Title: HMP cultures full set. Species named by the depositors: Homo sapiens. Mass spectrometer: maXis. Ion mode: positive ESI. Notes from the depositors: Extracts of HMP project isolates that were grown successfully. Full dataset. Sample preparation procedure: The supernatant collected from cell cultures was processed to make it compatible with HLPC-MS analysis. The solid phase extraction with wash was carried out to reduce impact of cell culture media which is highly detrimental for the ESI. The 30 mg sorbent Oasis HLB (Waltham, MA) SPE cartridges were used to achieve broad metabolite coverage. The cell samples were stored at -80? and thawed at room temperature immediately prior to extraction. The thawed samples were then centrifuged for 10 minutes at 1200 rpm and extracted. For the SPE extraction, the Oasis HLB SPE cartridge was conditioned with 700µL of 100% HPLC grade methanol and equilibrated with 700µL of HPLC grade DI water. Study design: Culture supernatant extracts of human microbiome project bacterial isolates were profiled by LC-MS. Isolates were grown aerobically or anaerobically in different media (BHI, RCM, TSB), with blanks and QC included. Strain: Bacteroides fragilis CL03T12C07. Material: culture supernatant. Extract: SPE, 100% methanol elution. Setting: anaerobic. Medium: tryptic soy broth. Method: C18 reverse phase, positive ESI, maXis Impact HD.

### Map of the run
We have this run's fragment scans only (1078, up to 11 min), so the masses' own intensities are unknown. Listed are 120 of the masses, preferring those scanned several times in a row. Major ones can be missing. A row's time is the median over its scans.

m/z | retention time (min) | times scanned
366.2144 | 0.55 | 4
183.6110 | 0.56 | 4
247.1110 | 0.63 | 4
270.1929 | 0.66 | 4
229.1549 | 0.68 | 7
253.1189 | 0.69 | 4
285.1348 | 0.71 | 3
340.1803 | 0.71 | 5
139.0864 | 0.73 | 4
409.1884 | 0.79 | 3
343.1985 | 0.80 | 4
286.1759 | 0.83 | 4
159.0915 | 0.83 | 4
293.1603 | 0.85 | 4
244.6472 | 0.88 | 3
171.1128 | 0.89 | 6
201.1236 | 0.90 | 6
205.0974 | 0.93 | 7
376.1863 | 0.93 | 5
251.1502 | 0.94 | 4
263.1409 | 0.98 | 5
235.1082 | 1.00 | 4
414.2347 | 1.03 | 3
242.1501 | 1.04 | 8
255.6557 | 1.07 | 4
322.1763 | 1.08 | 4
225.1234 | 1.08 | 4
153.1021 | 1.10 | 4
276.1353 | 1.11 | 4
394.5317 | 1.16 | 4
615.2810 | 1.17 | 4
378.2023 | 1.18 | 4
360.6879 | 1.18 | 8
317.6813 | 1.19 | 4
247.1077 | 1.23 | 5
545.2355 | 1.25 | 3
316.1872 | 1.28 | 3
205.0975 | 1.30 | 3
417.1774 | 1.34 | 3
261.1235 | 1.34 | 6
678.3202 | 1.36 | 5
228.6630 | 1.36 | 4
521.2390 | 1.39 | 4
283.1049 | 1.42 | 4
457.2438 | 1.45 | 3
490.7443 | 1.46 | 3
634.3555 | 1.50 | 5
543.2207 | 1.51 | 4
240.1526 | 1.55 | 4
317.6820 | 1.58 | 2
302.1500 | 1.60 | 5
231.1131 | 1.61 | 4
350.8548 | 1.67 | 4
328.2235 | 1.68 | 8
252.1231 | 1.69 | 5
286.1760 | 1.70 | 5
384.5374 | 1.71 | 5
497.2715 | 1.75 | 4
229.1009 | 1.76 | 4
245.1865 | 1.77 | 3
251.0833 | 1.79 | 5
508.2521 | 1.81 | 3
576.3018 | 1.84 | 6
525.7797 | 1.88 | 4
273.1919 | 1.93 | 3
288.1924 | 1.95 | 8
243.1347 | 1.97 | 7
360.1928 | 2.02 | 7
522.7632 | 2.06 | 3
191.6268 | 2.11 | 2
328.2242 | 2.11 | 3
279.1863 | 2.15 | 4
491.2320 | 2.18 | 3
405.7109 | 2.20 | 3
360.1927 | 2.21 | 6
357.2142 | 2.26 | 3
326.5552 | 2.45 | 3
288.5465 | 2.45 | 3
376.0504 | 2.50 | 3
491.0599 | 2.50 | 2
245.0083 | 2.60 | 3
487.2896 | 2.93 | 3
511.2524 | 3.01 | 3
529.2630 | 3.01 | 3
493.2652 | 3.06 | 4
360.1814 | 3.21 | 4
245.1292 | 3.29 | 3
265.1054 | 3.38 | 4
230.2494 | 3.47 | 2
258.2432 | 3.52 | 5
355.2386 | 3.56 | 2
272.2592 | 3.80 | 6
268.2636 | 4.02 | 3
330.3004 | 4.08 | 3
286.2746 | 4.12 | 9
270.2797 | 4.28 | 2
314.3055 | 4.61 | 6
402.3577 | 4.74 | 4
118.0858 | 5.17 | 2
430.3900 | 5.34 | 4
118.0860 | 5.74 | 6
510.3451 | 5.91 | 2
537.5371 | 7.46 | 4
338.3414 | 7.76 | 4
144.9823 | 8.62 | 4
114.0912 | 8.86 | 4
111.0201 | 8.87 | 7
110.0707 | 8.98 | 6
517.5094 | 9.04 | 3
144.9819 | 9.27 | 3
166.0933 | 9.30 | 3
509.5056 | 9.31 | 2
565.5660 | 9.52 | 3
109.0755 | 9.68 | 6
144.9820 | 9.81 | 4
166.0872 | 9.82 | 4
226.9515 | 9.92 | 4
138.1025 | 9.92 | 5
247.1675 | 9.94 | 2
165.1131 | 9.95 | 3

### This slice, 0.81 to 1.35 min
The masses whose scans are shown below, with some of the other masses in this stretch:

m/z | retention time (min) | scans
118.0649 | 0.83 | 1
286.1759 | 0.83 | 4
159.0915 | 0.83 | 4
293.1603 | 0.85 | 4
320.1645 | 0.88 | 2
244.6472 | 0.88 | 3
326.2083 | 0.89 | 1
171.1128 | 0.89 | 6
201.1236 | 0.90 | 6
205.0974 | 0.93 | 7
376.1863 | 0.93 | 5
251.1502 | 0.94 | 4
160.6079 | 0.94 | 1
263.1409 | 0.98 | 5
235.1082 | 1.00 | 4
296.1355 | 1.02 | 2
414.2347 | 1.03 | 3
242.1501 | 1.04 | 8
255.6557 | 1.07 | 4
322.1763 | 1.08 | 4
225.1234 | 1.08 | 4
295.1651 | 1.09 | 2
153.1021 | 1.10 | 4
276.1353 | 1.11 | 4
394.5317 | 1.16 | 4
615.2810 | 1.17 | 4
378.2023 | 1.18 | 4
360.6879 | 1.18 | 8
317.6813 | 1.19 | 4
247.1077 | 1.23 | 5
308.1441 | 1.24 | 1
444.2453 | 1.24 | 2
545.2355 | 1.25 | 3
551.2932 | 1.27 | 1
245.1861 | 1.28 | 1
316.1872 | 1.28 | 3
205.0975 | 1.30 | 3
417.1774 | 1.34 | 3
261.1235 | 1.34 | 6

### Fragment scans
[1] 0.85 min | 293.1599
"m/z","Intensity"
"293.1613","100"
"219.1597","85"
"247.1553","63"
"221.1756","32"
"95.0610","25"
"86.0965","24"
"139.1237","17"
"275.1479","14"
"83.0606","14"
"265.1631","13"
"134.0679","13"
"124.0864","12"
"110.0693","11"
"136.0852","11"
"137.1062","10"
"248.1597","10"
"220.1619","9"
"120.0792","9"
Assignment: Ion formula C14H21N4O3+; adduct and structure open. (p = 0.99). Class: Carboxylic acids and derivatives.
Chance of each structure for C14H20N4O3 [M+H]+: CC(C)CC1NC=CN(C(Cc2cnc[nH]2)C(=O)O)C1=O (in silico), p=10% | not listed, p=90%
Fragment ions: 293.1613 C14H21N4O3+ precursor | 275.1479 C14H19N4O2+ (H2O lost) | 247.1553 C13H19N4O+ (CH2O2 lost) | 221.1756 C12H21N4+ (C2O3 lost) | 219.1597 C12H19N4+ (C2H2O3 lost) | 139.1237 C8H15N2+ | 137.1062 C8H13N2+ | 124.0864 C6H10N3+ | 95.0610 C5H7N2+ | 86.0965 C5H12N+ | 83.0606 C4H7N2+

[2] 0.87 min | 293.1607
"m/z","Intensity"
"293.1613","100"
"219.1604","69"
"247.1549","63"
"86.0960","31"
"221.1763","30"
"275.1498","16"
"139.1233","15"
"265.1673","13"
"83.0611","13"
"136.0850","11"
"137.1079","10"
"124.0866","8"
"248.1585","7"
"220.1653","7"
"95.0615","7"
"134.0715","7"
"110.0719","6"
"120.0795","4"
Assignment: Ion formula C14H21N4O3+; adduct and structure open. (p = 0.99). Class: Carboxylic acids and derivatives.
Chance of each structure for C14H20N4O3 [M+H]+: CC(C)CC1NC=CN(C(Cc2cnc[nH]2)C(=O)O)C1=O (in silico), p=10% | not listed, p=90%
Fragment ions: 293.1613 C14H21N4O3+ precursor | 275.1498 C14H19N4O2+ (H2O lost) | 265.1673 C13H21N4O2+ (CO lost) | 247.1549 C13H19N4O+ (CH2O2 lost) | 221.1763 C12H21N4+ (C2O3 lost) | 219.1604 C12H19N4+ (C2H2O3 lost) | 139.1233 C8H15N2+ | 137.1079 C8H13N2+ | 134.0715 C7H8N3+ | 124.0866 C6H10N3+ | 120.0795 C8H10N+ | 110.0719 C5H8N3+ | 86.0960 C5H12N+ | 83.0611 C4H7N2+

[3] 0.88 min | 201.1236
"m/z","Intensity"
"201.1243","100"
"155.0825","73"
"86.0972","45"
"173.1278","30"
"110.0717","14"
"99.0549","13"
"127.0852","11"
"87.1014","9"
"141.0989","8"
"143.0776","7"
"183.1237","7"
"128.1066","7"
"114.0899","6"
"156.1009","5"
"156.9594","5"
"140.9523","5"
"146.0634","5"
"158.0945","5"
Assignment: Ion formula C9H17N2O3+; adduct and structure open. (p = 1.00). Class: Carboxylic acids and derivatives. Possibly formed in the source.
Fragment ions: 201.1243 C9H17N2O3+ precursor | 173.1278 C8H17N2O2+ (CO lost) | 156.1009 C8H14NO2+ (CH3NO lost) | 155.0825 C7H11N2O2+ (C2H6O lost) | 128.1066 C7H14NO+ (C2H3NO2 lost) | 127.0852 C6H11N2O+ (C3H6O2 lost) | 114.0899 C6H12NO+ (C3H5NO2 lost) | 99.0549 C4H7N2O+ | 86.0972 C5H12N+

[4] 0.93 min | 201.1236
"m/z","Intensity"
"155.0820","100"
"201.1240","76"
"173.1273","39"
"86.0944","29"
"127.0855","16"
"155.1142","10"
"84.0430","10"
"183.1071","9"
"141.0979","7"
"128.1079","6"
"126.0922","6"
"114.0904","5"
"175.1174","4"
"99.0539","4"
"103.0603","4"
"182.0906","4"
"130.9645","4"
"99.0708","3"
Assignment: Ion formula C9H17N2O3+; adduct and structure open. (p = 1.00). Class: Carboxylic acids and derivatives. Possibly formed in the source.
Fragment ions: 201.1240 C9H17N2O3+ precursor | 173.1273 C8H17N2O2+ (CO lost) | 155.0820 C7H11N2O2+ (C2H6O lost) | 128.1079 C7H14NO+ (C2H3NO2 lost) | 127.0855 C6H11N2O+ (C3H6O2 lost) | 126.0922 C7H12NO+ (C2H5NO2 lost) | 114.0904 C6H12NO+ (C3H5NO2 lost) | 84.0430 C4H6NO+

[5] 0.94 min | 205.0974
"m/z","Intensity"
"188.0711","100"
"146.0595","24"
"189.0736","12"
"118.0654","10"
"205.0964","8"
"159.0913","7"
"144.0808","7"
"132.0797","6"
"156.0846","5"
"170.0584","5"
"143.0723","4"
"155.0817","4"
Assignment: Level 2: Tryptophan | C11H12N2O2 | [M+H]+ | NC(Cc1c[nH]c2ccccc12)C(=O)O The spectrum does not separate it from O=C(O)CNCc1c[nH]c2ccccc12. Belongs to Organoheterocyclic compounds / Indoles and derivatives.
Fragment ions: 205.0964 C11H13N2O2+ precursor | 188.0711 C11H10NO2+ (NH3 lost) | 159.0913 C10H11N2+ (CH2O2 lost) | 146.0595 C9H8NO+ (C2H5NO lost) | 144.0808 C10H10N+ (CH3NO2 lost) | 132.0797 C9H10N+ (C2H3NO2 lost) | 118.0654 C8H8N+ (C3H5NO2 lost)

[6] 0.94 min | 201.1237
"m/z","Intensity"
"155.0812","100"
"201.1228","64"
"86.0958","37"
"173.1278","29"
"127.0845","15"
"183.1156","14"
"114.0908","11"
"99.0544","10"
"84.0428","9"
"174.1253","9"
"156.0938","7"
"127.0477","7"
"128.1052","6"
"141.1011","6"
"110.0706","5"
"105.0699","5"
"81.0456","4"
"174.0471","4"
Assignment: C9H17N2O3+; most likely C9H16N2O3 as [M+H]+. No structure assigned. (p = 0.94). Class: Carboxylic acids and derivatives.
Chance of each structure for C9H16N2O3 [M+H]+: CC(C)CC1N=C(O)C(CO)N=C1O, p=32% | Cyclo-(Ile-Ser), CCC(C)C1NC(=O)C(CO)NC1=O, p=15% | 1,3-diethyl-6-(hydroxymethyl)piperazine-2,5-dione, CCC1NC(=O)C(CO)N(CC)C1=O, p=6% | not listed, p=47%
Fragment ions: 201.1228 C9H17N2O3+ precursor | 173.1278 C8H17N2O2+ (CO lost) | 155.0812 C7H11N2O2+ (C2H6O lost) | 141.1011 C7H13N2O+ (C2H4O2 lost) | 114.0908 C6H12NO+ (C3H5NO2 lost) | 105.0699 C8H9+ | 99.0544 C4H7N2O+ | 86.0958 C5H12N+ | 81.0456 C4H5N2+

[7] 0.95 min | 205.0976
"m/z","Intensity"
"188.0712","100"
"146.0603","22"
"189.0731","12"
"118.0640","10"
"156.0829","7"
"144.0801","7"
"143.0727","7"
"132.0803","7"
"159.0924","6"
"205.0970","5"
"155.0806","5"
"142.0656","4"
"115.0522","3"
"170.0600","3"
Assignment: Level 2: Tryptophan | C11H12N2O2 | [M+H]+ | NC(Cc1c[nH]c2ccccc12)C(=O)O Alternative with the same formula: O=C(O)CNCc1c[nH]c2ccccc12. Belongs to Indoles and derivatives.
Fragment ions: 205.0970 C11H13N2O2+ precursor | 188.0712 C11H10NO2+ (NH3 lost) | 170.0600 C11H8NO+ (H2O + NH3 lost) | 159.0924 C10H11N2+ (CH2O2 lost) | 146.0603 C9H8NO+ (C2H5NO lost) | 144.0801 C10H10N+ (CH3NO2 lost) | 142.0656 C10H8N+ (CH5NO2 lost) | 132.0803 C9H10N+ (C2H3NO2 lost) | 118.0640 C8H8N+ (C3H5NO2 lost)

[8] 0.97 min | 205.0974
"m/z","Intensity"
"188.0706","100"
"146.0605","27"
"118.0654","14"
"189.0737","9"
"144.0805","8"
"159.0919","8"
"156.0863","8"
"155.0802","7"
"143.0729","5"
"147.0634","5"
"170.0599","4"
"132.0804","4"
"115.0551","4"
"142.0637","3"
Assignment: [M+H]+ of Tryptophan (C11H12N2O2); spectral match. NC(Cc1c[nH]c2ccccc12)C(=O)O Could also be O=C(O)CNCc1c[nH]c2ccccc12. Class: Indoles and derivatives.
Fragment ions: 188.0706 C11H10NO2+ (NH3 lost) | 170.0599 C11H8NO+ (H2O + NH3 lost) | 159.0919 C10H11N2+ (CH2O2 lost) | 146.0605 C9H8NO+ (C2H5NO lost) | 144.0805 C10H10N+ (CH3NO2 lost) | 142.0637 C10H8N+ (CH5NO2 lost) | 132.0804 C9H10N+ (C2H3NO2 lost) | 118.0654 C8H8N+ (C3H5NO2 lost) | 115.0551 C9H7+ (C2H6N2O2 lost)

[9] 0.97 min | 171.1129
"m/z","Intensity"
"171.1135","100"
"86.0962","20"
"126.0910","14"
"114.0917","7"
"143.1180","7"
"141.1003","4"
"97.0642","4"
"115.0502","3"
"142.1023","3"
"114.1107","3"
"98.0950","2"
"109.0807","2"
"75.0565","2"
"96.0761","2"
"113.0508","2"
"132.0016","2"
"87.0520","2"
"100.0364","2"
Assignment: C8H15N2O2+; most likely C8H14N2O2 as [M+H]+. No structure assigned. (p = 0.94). Class: Carboxylic acids and derivatives.
Chance of each structure for C8H14N2O2 [M+H]+: 3-(2-methylpropyl)piperazine-2,5-dione, CC(C)CC1NC(=O)CNC1=O, p=35% | CCC(C)C1NC(=O)CNC1=O, p=15% | not listed, p=50%
Fragment ions: 171.1135 C8H15N2O2+ precursor | 143.1180 C7H15N2O+ (CO lost) | 126.0910 C7H12NO+ (CH3NO lost) | 115.0502 C4H7N2O2+ (C4H8 lost) | 114.0917 C6H12NO+ (C2H3NO lost) | 97.0642 C6H9O+ (C2H6N2O lost) | 86.0962 C5H12N+ (C3H3NO2 lost)

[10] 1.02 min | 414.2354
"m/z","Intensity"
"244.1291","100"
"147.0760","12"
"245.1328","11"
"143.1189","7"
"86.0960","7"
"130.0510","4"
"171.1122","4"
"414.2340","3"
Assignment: C18H32N5O6+; most likely C18H31N5O6 as [M+H]+. No structure assigned. (p = 0.98). Class: Polypeptides.
Chance of each structure for C18H31N5O6 [M+H]+: CCC(C)C(NC(=O)CN)C(=O)N1CCCC1C(=O)NC(CCC(N)=O)C(=O)O (in silico), p=11% | CC(C)CC(NC(=O)CN)C(=O)N1CCCC1C(=O)NC(CCC(N)=O)C(=O)O (in silico), p=5% | not listed, p=84%
Fragment ions: 244.1291 C10H18N3O4+ | 171.1122 C8H15N2O2+ | 147.0760 C5H11N2O3+ | 143.1189 C7H15N2O+ | 86.0960 C5H12N+

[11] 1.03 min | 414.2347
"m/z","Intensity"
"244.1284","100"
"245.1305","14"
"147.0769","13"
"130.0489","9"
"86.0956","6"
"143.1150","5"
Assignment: C18H32N5O6+; most likely C18H31N5O6 as [M+H]+. No structure assigned. (p = 0.98). Class: Polypeptides.
Chance of each structure for C18H31N5O6 [M+H]+: CCC(C)C(NC(=O)CN)C(=O)N1CCCC1C(=O)NC(CCC(N)=O)C(=O)O (in silico), p=11% | CC(C)CC(NC(=O)CN)C(=O)N1CCCC1C(=O)NC(CCC(N)=O)C(=O)O (in silico), p=5% | not listed, p=84%
Fragment ions: 244.1284 C10H18N3O4+ | 147.0769 C5H11N2O3+ | 130.0489 C5H8NO3+ | 86.0956 C5H12N+

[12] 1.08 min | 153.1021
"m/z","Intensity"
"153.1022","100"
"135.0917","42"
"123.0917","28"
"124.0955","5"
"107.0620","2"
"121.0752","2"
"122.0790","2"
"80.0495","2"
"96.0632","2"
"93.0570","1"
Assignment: C8H13N2O+; most likely C8H12N2O as [M+H]+. No structure assigned. (p = 0.96).
Fragment ions: 153.1022 C8H13N2O+ precursor | 135.0917 C8H11N2+ (H2O lost) | 123.0917 C7H11N2+ (CH2O lost) | 121.0752 C7H9N2+ (CH4O lost)

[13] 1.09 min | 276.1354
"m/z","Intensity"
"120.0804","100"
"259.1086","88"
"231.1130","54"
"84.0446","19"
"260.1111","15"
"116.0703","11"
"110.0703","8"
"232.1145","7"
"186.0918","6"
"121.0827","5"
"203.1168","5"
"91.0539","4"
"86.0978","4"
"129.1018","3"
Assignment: Ion formula C14H18N3O3+; adduct and structure open. (p = 1.00). Class: Carboxylic acids and derivatives.
Fragment ions: 259.1086 C14H15N2O3+ (NH3 lost) | 231.1130 C13H15N2O2+ (CH3NO lost) | 203.1168 C12H15N2O+ (C2H3NO2 lost) | 186.0918 C12H12NO+ (C2H6N2O2 lost) | 120.0804 C8H10N+ | 116.0703 C5H10NO2+ | 110.0703 C5H8N3+ | 84.0446 C4H6NO+

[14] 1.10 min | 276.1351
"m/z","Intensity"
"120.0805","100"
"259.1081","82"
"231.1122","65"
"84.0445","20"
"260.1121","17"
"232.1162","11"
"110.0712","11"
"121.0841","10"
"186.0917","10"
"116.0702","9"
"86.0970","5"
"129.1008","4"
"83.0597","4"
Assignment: Ion formula C14H18N3O3+; adduct and structure open. (p = 1.00). Class: Carboxylic acids and derivatives.
Fragment ions: 259.1081 C14H15N2O3+ (NH3 lost) | 231.1122 C13H15N2O2+ (CH3NO lost) | 186.0917 C12H12NO+ (C2H6N2O2 lost) | 129.1008 C6H13N2O+ | 120.0805 C8H10N+ | 116.0702 C5H10NO2+ | 110.0712 C5H8N3+ | 86.0970 C5H12N+ | 84.0445 C4H6NO+

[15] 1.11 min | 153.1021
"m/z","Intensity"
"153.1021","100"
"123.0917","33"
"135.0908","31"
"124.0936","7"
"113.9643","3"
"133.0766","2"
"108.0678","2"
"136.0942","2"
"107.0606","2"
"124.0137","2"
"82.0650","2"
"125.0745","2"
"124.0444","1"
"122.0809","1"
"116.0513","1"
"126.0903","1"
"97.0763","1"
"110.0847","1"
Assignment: C8H13N2O+; most likely C8H12N2O as [M+H]+. No structure assigned. (p = 0.95).
Fragment ions: 153.1021 C8H13N2O+ precursor | 135.0908 C8H11N2+ (H2O lost) | 123.0917 C7H11N2+ (CH2O lost) | 107.0606 C6H7N2+ (C2H6O lost) | 82.0650 C5H8N+ (C3H5NO lost)

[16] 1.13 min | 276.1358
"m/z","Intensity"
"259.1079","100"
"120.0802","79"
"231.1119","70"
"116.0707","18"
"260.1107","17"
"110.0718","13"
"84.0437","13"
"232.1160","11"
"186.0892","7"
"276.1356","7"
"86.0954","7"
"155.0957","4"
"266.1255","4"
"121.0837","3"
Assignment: Ion formula C14H18N3O3+; adduct and structure open. (p = 1.00). Class: Carboxylic acids and derivatives.
Fragment ions: 276.1356 C14H18N3O3+ precursor | 259.1079 C14H15N2O3+ (NH3 lost) | 231.1119 C13H15N2O2+ (CH3NO lost) | 120.0802 C8H10N+ | 116.0707 C5H10NO2+ | 110.0718 C5H8N3+ | 86.0954 C5H12N+ | 84.0437 C4H6NO+

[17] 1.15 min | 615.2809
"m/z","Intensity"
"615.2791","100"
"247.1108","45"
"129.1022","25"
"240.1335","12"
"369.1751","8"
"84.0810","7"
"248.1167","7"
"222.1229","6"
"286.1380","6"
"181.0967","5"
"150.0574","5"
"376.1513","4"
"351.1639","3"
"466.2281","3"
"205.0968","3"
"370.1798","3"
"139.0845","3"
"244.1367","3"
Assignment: C26H43N6O9S+; most likely C26H42N6O9S as [M+H]+. No structure assigned. (p = 0.93). Class: Polypeptides.
Chance of each structure for C26H42N6O9S [M+H]+: CSCCC(NC(=O)C1CCCN1C(=O)C(CCC(=O)O)NC(=O)C(CCCCN)NC(=O)C1CCC(=O)N1)C(=O)O (in silico), p=23% | not listed, p=77%
Fragment ions: 615.2791 C26H43N6O9S+ precursor | 244.1367 C12H22NO2S+ | 240.1335 C11H18N3O3+ | 222.1229 C11H16N3O2+ | 205.0968 C11H13N2O2+ | 181.0967 C9H13N2O2+ | 150.0574 C5H12NO2S+ | 129.1022 C6H13N2O+ | 84.0810 C5H10N+

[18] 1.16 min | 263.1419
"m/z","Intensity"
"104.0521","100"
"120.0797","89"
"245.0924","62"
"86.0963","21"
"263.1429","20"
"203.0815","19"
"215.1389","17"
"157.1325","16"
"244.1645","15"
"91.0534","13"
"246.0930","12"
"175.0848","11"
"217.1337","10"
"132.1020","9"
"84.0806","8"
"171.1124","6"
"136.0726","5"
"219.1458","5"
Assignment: C11H23N2O3S+; most likely C11H22N2O3S as [M+H]+. No structure assigned. (p = 0.98). Class: Carboxylic acids and derivatives.
Fragment ions: 263.1429 C11H23N2O3S+ precursor | 215.1389 C10H19N2O3+ (CH4S lost) | 171.1124 C8H15N2O2+ (C3H8OS lost) | 157.1325 C8H17N2O+ | 132.1020 C6H14NO2+ | 120.0797 C8H10N+ | 104.0521 C4H10NS+ | 91.0534 C7H7+ | 86.0963 C5H12N+ | 84.0806 C5H10N+

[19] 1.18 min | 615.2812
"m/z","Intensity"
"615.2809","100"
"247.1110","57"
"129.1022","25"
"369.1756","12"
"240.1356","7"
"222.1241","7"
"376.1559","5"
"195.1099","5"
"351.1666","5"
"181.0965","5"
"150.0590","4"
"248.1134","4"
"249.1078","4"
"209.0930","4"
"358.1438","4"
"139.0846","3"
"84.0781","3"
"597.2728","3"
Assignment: C26H43N6O9S+; most likely C26H42N6O9S as [M+H]+. No structure assigned. (p = 0.94). Class: Polypeptides.
Chance of each structure for C26H42N6O9S [M+H]+: CSCCC(NC(=O)C1CCCN1C(=O)C(CCC(=O)O)NC(=O)C(CCCCN)NC(=O)C1CCC(=O)N1)C(=O)O (in silico), p=23% | not listed, p=77%
Fragment ions: 615.2809 C26H43N6O9S+ precursor | 597.2728 C26H41N6O8S+ (H2O lost) | 369.1756 C16H25N4O6+ | 222.1241 C11H16N3O2+ | 209.0930 C10H13N2O3+ | 181.0965 C9H13N2O2+ | 150.0590 C5H12NO2S+ | 129.1022 C6H13N2O+

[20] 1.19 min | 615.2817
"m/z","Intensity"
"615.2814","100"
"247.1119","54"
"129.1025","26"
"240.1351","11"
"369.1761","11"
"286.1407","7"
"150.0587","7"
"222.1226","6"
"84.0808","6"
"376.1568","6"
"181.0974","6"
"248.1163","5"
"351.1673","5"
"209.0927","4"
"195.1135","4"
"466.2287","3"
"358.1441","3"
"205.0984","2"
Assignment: C26H43N6O9S+; most likely C26H42N6O9S as [M+H]+. No structure assigned. (p = 0.94). Class: Polypeptides.
Chance of each structure for C26H42N6O9S [M+H]+: CSCCC(NC(=O)C1CCCN1C(=O)C(CCC(=O)O)NC(=O)C(CCCCN)NC(=O)C1CCC(=O)N1)C(=O)O (in silico), p=23% | not listed, p=77%
Fragment ions: 615.2814 C26H43N6O9S+ precursor | 369.1761 C16H25N4O6+ | 222.1226 C11H16N3O2+ | 209.0927 C10H13N2O3+ | 195.1135 C10H15N2O2+ | 181.0974 C9H13N2O2+ | 150.0587 C5H12NO2S+ | 129.1025 C6H13N2O+ | 84.0808 C5H10N+

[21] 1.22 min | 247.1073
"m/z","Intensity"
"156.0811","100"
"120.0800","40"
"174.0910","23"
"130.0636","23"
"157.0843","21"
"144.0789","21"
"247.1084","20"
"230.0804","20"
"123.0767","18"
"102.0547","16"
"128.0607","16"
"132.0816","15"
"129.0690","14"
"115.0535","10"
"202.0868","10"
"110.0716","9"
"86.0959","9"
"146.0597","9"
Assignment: Ion formula C13H15N2O3+; adduct and structure open. (p = 1.00).
Fragment ions: 247.1084 C13H15N2O3+ precursor | 230.0804 C13H12NO3+ (NH3 lost) | 202.0868 C12H12NO2+ (CH3NO lost) | 174.0910 C11H12NO+ (C2H3NO2 lost) | 156.0811 C11H10N+ (C2H5NO3 lost) | 146.0597 C9H8NO+ | 132.0816 C9H10N+ | 129.0690 C10H9+ | 128.0607 C10H8+• | 120.0800 C8H10N+ | 115.0535 C9H7+ | 102.0547 C4H8NO2+

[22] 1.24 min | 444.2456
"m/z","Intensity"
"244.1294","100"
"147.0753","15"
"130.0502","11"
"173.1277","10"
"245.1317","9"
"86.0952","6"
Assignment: C19H34N5O7+; most likely C19H33N5O7 as [M+H]+. No structure assigned. (p = 0.97).
Chance of each structure for C19H33N5O7 [M+H]+: CCC(C)C(NC(=O)C(N)CO)C(=O)N1CCCC1C(=O)NC(CCC(N)=O)C(=O)O (in silico), p=13% | CC(C)CC(NC(=O)C(N)CO)C(=O)N1CCCC1C(=O)NC(CCC(N)=O)C(=O)O (in silico), p=6% | not listed, p=81%
Fragment ions: 244.1294 C10H18N3O4+ | 173.1277 C8H17N2O2+ | 147.0753 C5H11N2O3+ | 130.0502 C5H8NO3+ | 86.0952 C5H12N+

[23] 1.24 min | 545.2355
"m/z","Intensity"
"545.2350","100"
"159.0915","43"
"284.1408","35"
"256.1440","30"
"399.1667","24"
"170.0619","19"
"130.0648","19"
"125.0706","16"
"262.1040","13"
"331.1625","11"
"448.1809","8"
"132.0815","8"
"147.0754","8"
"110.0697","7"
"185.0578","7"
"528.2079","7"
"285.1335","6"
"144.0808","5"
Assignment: C25H33N6O8+; most likely C25H32N6O8 as [M+H]+. No structure assigned. (p = 0.96). Class: Polypeptides.
Chance of each structure for C25H32N6O8 [M+H]+: NC(=O)CCC(NC(=O)C(CC(=O)O)NC(=O)C(Cc1c[nH]c2ccccc12)NC(=O)C1CCCN1)C(=O)O (in silico), p=21% | not listed, p=79%
Fragment ions: 545.2350 C25H33N6O8+ precursor | 528.2079 C25H30N5O8+ (NH3 lost) | 448.1809 C20H26N5O7+ (C5H7NO lost) | 399.1667 C20H23N4O5+ | 262.1040 C9H16N3O6+ | 256.1440 C15H18N3O+ | 159.0915 C10H11N2+ | 147.0754 C5H11N2O3+ | 144.0808 C10H10N+ | 132.0815 C9H10N+ | 130.0648 C9H8N+ | 125.0706 C6H9N2O+

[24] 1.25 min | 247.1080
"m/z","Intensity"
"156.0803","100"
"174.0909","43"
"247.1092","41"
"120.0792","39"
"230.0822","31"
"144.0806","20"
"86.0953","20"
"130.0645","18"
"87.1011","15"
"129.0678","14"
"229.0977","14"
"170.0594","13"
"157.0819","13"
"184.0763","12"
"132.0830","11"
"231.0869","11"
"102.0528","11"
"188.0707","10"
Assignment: Ion formula C13H15N2O3+; adduct and structure open. (p = 1.00).
Fragment ions: 247.1092 C13H15N2O3+ precursor | 230.0822 C13H12NO3+ (NH3 lost) | 229.0977 C13H13N2O2+ (H2O lost) | 188.0707 C11H10NO2+ (C2H5NO lost) | 184.0763 C12H10NO+ (CH5NO2 lost) | 174.0909 C11H12NO+ (C2H3NO2 lost) | 170.0594 C11H8NO+ (C2H7NO2 lost) | 156.0803 C11H10N+ (C2H5NO3 lost) | 144.0806 C10H10N+ | 130.0645 C9H8N+

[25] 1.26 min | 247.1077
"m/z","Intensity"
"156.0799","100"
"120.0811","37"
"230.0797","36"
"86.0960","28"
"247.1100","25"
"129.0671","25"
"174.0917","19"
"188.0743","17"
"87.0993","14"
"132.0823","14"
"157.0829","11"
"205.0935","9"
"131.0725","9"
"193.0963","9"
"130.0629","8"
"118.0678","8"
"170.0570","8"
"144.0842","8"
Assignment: C13H15N2O3+; most likely C13H14N2O3 as [M+H]+. No structure assigned. (p = 0.94).
Chance of each structure for C13H14N2O3 [M+H]+: O=C(O)C1Cc2c([nH]c3ccccc23)C(CO)N1, p=50% | O=C(O)C1Cc2c([nH]c3ccccc23)CN1CO, p=4% | N-Acetyltryptophan, CC(=O)NC(Cc1c[nH]c2ccccc12)C(=O)O, p=3% | not listed, p=43%
Fragment ions: 247.1100 C13H15N2O3+ precursor | 230.0797 C13H12NO3+ (NH3 lost) | 193.0963 C10H13N2O2+ (C3H2O lost) | 174.0917 C11H12NO+ (C2H3NO2 lost) | 156.0799 C11H10N+ (C2H5NO3 lost) | 120.0811 C8H10N+

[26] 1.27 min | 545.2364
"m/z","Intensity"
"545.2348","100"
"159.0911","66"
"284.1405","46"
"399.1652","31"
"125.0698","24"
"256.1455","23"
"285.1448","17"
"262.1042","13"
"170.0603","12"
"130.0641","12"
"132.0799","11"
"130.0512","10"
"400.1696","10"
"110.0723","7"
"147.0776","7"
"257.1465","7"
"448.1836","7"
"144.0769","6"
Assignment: C25H33N6O8+; most likely C25H32N6O8 as [M+H]+. No structure assigned. (p = 0.97). Class: Polypeptides.
Chance of each structure for C25H32N6O8 [M+H]+: NC(=O)CCC(NC(=O)C(CC(=O)O)NC(=O)C(Cc1c[nH]c2ccccc12)NC(=O)C1CCCN1)C(=O)O (in silico), p=21% | not listed, p=79%
Fragment ions: 545.2348 C25H33N6O8+ precursor | 448.1836 C20H26N5O7+ (C5H7NO lost) | 399.1652 C20H23N4O5+ | 262.1042 C9H16N3O6+ | 170.0603 C11H8NO+ | 159.0911 C10H11N2+ | 147.0776 C8H9N3+• | 144.0769 C5H10N3O2+ | 132.0799 C9H10N+ | 130.0641 C9H8N+ | 130.0512 C8H6N2+• | 125.0698 C6H9N2O+

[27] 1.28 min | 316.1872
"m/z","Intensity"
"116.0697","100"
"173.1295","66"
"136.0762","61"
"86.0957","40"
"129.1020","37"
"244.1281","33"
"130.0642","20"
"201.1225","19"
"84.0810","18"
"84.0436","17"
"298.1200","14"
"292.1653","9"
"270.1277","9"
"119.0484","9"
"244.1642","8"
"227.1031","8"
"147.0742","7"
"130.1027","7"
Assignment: C14H26N3O5+; most likely C14H25N3O5 as [M+H]+. No structure assigned. (p = 0.95).
Fragment ions: 244.1642 C11H22N3O3+ (C3H4O2 lost) | 244.1281 C10H18N3O4+ (C4H8O lost) | 227.1031 C10H15N2O4+ (C4H11NO lost) | 201.1225 C9H17N2O3+ | 173.1295 C8H17N2O2+ | 136.0762 C8H10NO+ | 130.0642 C9H8N+ | 129.1020 C6H13N2O+ | 119.0484 C8H7O+ | 116.0697 C5H10NO2+ | 86.0957 C5H12N+ | 84.0810 C5H10N+ | 84.0436 C4H6NO+

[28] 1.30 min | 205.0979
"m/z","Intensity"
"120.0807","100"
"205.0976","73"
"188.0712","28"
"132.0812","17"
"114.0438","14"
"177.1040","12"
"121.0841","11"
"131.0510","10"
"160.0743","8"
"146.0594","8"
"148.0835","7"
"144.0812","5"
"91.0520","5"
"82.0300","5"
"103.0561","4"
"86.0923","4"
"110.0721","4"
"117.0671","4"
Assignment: Ion formula C11H13N2O2+; adduct and structure open. (p = 1.00).
Chance of each structure for C11H12N2O2 [M+H]+: O=C1CNC(=O)C(Cc2ccccc2)N1, p=25% | not listed, p=75%
Fragment ions: 205.0976 C11H13N2O2+ precursor | 188.0712 C11H10NO2+ (NH3 lost) | 160.0743 C10H10NO+ (CH3NO lost) | 146.0594 C9H8NO+ (C2H5NO lost) | 144.0812 C10H10N+ (CH3NO2 lost) | 132.0812 C9H10N+ (C2H3NO2 lost) | 120.0807 C8H10N+ (C3H3NO2 lost)

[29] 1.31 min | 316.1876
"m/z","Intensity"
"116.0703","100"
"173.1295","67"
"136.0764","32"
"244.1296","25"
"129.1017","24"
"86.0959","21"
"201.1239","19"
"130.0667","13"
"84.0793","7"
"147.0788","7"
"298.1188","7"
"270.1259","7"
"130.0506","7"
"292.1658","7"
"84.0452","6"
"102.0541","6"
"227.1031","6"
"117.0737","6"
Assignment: C14H26N3O5+; most likely C14H25N3O5 as [M+H]+. No structure assigned. (p = 0.95).
Fragment ions: 244.1296 C10H18N3O4+ (C4H8O lost) | 227.1031 C10H15N2O4+ (C4H11NO lost) | 201.1239 C9H17N2O3+ | 173.1295 C8H17N2O2+ | 136.0764 C8H10NO+ | 130.0506 C5H8NO3+ | 129.1017 C6H13N2O+ | 116.0703 C5H10NO2+ | 102.0541 C4H8NO2+ | 86.0959 C5H12N+ | 84.0452 C4H6NO+

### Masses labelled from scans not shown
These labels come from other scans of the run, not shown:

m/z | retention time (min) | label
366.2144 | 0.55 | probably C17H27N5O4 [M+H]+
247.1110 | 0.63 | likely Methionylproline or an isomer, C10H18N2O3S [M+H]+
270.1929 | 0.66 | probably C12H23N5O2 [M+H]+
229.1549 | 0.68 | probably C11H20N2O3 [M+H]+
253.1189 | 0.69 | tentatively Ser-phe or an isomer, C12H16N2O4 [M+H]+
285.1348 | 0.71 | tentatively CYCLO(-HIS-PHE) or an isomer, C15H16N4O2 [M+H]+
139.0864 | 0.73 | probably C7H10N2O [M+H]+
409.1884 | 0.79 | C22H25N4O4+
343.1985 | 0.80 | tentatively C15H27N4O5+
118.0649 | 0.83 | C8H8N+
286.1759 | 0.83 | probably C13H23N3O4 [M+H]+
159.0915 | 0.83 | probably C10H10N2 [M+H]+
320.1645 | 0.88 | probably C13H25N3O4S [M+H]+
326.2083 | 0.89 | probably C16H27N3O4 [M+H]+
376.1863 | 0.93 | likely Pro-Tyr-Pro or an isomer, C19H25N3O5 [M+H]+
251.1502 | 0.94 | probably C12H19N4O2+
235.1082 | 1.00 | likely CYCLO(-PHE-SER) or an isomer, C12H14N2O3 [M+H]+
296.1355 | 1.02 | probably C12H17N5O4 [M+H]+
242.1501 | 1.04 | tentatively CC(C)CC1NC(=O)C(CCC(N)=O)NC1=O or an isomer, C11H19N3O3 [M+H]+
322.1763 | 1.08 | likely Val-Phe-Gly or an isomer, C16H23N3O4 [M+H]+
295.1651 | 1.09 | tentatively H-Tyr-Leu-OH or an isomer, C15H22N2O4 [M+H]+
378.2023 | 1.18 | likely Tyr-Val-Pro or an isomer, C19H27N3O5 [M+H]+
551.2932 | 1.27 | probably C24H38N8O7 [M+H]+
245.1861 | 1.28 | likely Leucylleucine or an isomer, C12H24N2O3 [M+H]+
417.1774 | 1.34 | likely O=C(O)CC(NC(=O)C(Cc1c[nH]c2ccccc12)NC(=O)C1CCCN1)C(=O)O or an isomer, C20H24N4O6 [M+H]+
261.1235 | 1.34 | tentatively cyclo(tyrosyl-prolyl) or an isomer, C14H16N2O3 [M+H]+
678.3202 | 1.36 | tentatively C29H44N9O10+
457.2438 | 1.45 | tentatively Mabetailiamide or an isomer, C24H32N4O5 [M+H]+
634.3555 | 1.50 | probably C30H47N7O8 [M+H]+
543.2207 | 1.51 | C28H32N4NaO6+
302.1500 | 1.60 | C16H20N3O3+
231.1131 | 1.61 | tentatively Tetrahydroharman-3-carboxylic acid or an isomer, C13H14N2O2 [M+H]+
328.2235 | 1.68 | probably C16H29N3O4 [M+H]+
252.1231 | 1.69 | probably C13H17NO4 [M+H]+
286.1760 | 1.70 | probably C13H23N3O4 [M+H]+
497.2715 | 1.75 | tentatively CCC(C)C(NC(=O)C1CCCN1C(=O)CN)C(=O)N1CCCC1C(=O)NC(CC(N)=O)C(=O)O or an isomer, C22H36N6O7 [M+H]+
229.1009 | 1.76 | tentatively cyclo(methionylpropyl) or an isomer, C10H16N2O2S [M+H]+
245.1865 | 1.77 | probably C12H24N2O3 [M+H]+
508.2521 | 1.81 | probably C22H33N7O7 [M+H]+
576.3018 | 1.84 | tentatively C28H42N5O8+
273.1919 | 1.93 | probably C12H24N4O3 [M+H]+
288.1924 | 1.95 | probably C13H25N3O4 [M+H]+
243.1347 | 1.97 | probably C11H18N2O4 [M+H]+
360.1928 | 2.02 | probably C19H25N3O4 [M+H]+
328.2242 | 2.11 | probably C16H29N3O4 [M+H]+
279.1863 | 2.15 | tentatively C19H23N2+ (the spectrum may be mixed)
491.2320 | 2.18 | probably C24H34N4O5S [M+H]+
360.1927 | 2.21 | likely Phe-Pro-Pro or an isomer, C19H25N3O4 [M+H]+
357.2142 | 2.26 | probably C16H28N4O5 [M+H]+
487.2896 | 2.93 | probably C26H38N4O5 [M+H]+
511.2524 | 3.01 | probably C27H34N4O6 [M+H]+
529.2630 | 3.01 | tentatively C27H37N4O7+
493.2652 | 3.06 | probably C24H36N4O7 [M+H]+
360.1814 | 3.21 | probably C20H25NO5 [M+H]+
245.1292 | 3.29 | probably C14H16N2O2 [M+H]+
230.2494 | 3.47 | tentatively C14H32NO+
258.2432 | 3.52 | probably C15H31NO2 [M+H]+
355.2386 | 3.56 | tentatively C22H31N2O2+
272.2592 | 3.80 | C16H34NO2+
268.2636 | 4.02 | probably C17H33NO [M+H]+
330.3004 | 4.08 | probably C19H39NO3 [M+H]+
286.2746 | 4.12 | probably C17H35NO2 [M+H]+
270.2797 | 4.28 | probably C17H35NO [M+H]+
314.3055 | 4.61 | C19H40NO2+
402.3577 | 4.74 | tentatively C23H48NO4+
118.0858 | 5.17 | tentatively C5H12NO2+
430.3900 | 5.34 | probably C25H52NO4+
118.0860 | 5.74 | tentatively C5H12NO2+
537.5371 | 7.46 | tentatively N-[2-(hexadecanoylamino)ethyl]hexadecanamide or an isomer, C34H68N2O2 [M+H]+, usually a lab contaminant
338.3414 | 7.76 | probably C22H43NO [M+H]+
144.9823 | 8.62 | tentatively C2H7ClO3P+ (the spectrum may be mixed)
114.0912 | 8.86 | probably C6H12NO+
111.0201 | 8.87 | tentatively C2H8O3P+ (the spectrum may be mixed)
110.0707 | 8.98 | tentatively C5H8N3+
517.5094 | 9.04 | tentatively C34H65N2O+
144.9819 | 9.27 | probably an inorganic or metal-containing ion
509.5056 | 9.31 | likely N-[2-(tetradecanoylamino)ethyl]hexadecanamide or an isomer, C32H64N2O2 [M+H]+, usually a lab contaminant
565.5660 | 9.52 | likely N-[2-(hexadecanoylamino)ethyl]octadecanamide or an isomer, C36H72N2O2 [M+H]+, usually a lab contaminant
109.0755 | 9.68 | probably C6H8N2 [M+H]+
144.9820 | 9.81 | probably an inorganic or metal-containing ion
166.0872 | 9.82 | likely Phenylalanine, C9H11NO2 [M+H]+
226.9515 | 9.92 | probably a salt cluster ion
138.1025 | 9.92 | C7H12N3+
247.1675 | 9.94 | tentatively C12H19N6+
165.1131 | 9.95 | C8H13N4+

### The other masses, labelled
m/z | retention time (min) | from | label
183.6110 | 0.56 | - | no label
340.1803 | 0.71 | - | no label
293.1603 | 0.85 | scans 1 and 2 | C14H21N4O3+
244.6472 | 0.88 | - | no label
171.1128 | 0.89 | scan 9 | probably C8H14N2O2 [M+H]+
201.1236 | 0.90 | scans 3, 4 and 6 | probably C9H16N2O3 [M+H]+
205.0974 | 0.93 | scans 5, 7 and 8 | putatively Tryptophan or an isomer, C11H12N2O2 [M+H]+
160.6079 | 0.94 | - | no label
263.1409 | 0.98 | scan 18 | probably C11H22N2O3S [M+H]+
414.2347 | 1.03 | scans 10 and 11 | probably C18H31N5O6 [M+H]+
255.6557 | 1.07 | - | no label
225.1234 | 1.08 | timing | probably [M+H-NH3]+ of the molecule that gives 242.1501 (tentatively CC(C)CC1NC(=O)C(CCC(N)=O)NC1=O or an isomer)
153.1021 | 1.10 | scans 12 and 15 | probably C8H12N2O [M+H]+
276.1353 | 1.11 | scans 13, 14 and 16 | C14H18N3O3+
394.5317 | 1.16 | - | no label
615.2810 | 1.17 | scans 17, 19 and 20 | probably C26H42N6O9S [M+H]+
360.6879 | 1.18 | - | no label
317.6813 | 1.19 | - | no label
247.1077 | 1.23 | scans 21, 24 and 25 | probably C13H14N2O3 [M+H]+
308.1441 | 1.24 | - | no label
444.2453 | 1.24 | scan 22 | probably C19H33N5O7 [M+H]+
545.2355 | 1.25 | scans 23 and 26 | probably C25H32N6O8 [M+H]+
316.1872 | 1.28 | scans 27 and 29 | probably C14H25N3O5 [M+H]+
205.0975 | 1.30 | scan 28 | C11H13N2O2+
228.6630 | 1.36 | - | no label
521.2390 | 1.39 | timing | probably [2M+H]+ of the molecule that gives 261.1235 (tentatively cyclo(tyrosyl-prolyl) or an isomer)
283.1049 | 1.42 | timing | probably [M+Na]+ of the molecule that gives 261.1235 (tentatively cyclo(tyrosyl-prolyl) or an isomer)
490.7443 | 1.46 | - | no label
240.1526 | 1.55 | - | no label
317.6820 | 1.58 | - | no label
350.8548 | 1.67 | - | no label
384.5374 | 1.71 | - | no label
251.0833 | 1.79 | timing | probably [M+Na]+ of the molecule that gives 229.1009 (tentatively cyclo(methionylpropyl) or an isomer)
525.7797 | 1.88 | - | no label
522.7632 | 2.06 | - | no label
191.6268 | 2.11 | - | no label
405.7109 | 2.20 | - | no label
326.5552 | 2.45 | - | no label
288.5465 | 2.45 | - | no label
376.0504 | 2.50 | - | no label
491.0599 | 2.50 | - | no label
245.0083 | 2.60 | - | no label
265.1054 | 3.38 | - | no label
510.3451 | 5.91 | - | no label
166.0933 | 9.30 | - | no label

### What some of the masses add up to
- At 1.04 min, 2 masses probably come from one molecule, tentatively CC(C)CC1NC(=O)C(CCC(N)=O)NC1=O or an isomer (C11H19N3O3): 242.1501 [M+H]+ and 225.1234 [M+H-NH3]+.
- At 1.34 min, 3 masses probably come from one molecule, tentatively cyclo(tyrosyl-prolyl) or an isomer (C14H16N2O3): 261.1235 [M+H]+, 283.1049 [M+Na]+ and 521.2390 [2M+H]+.
- At 1.76 min, 2 masses probably come from one molecule, tentatively cyclo(methionylpropyl) or an isomer (C10H16N2O2S): 229.1009 [M+H]+ and 251.0833 [M+Na]+.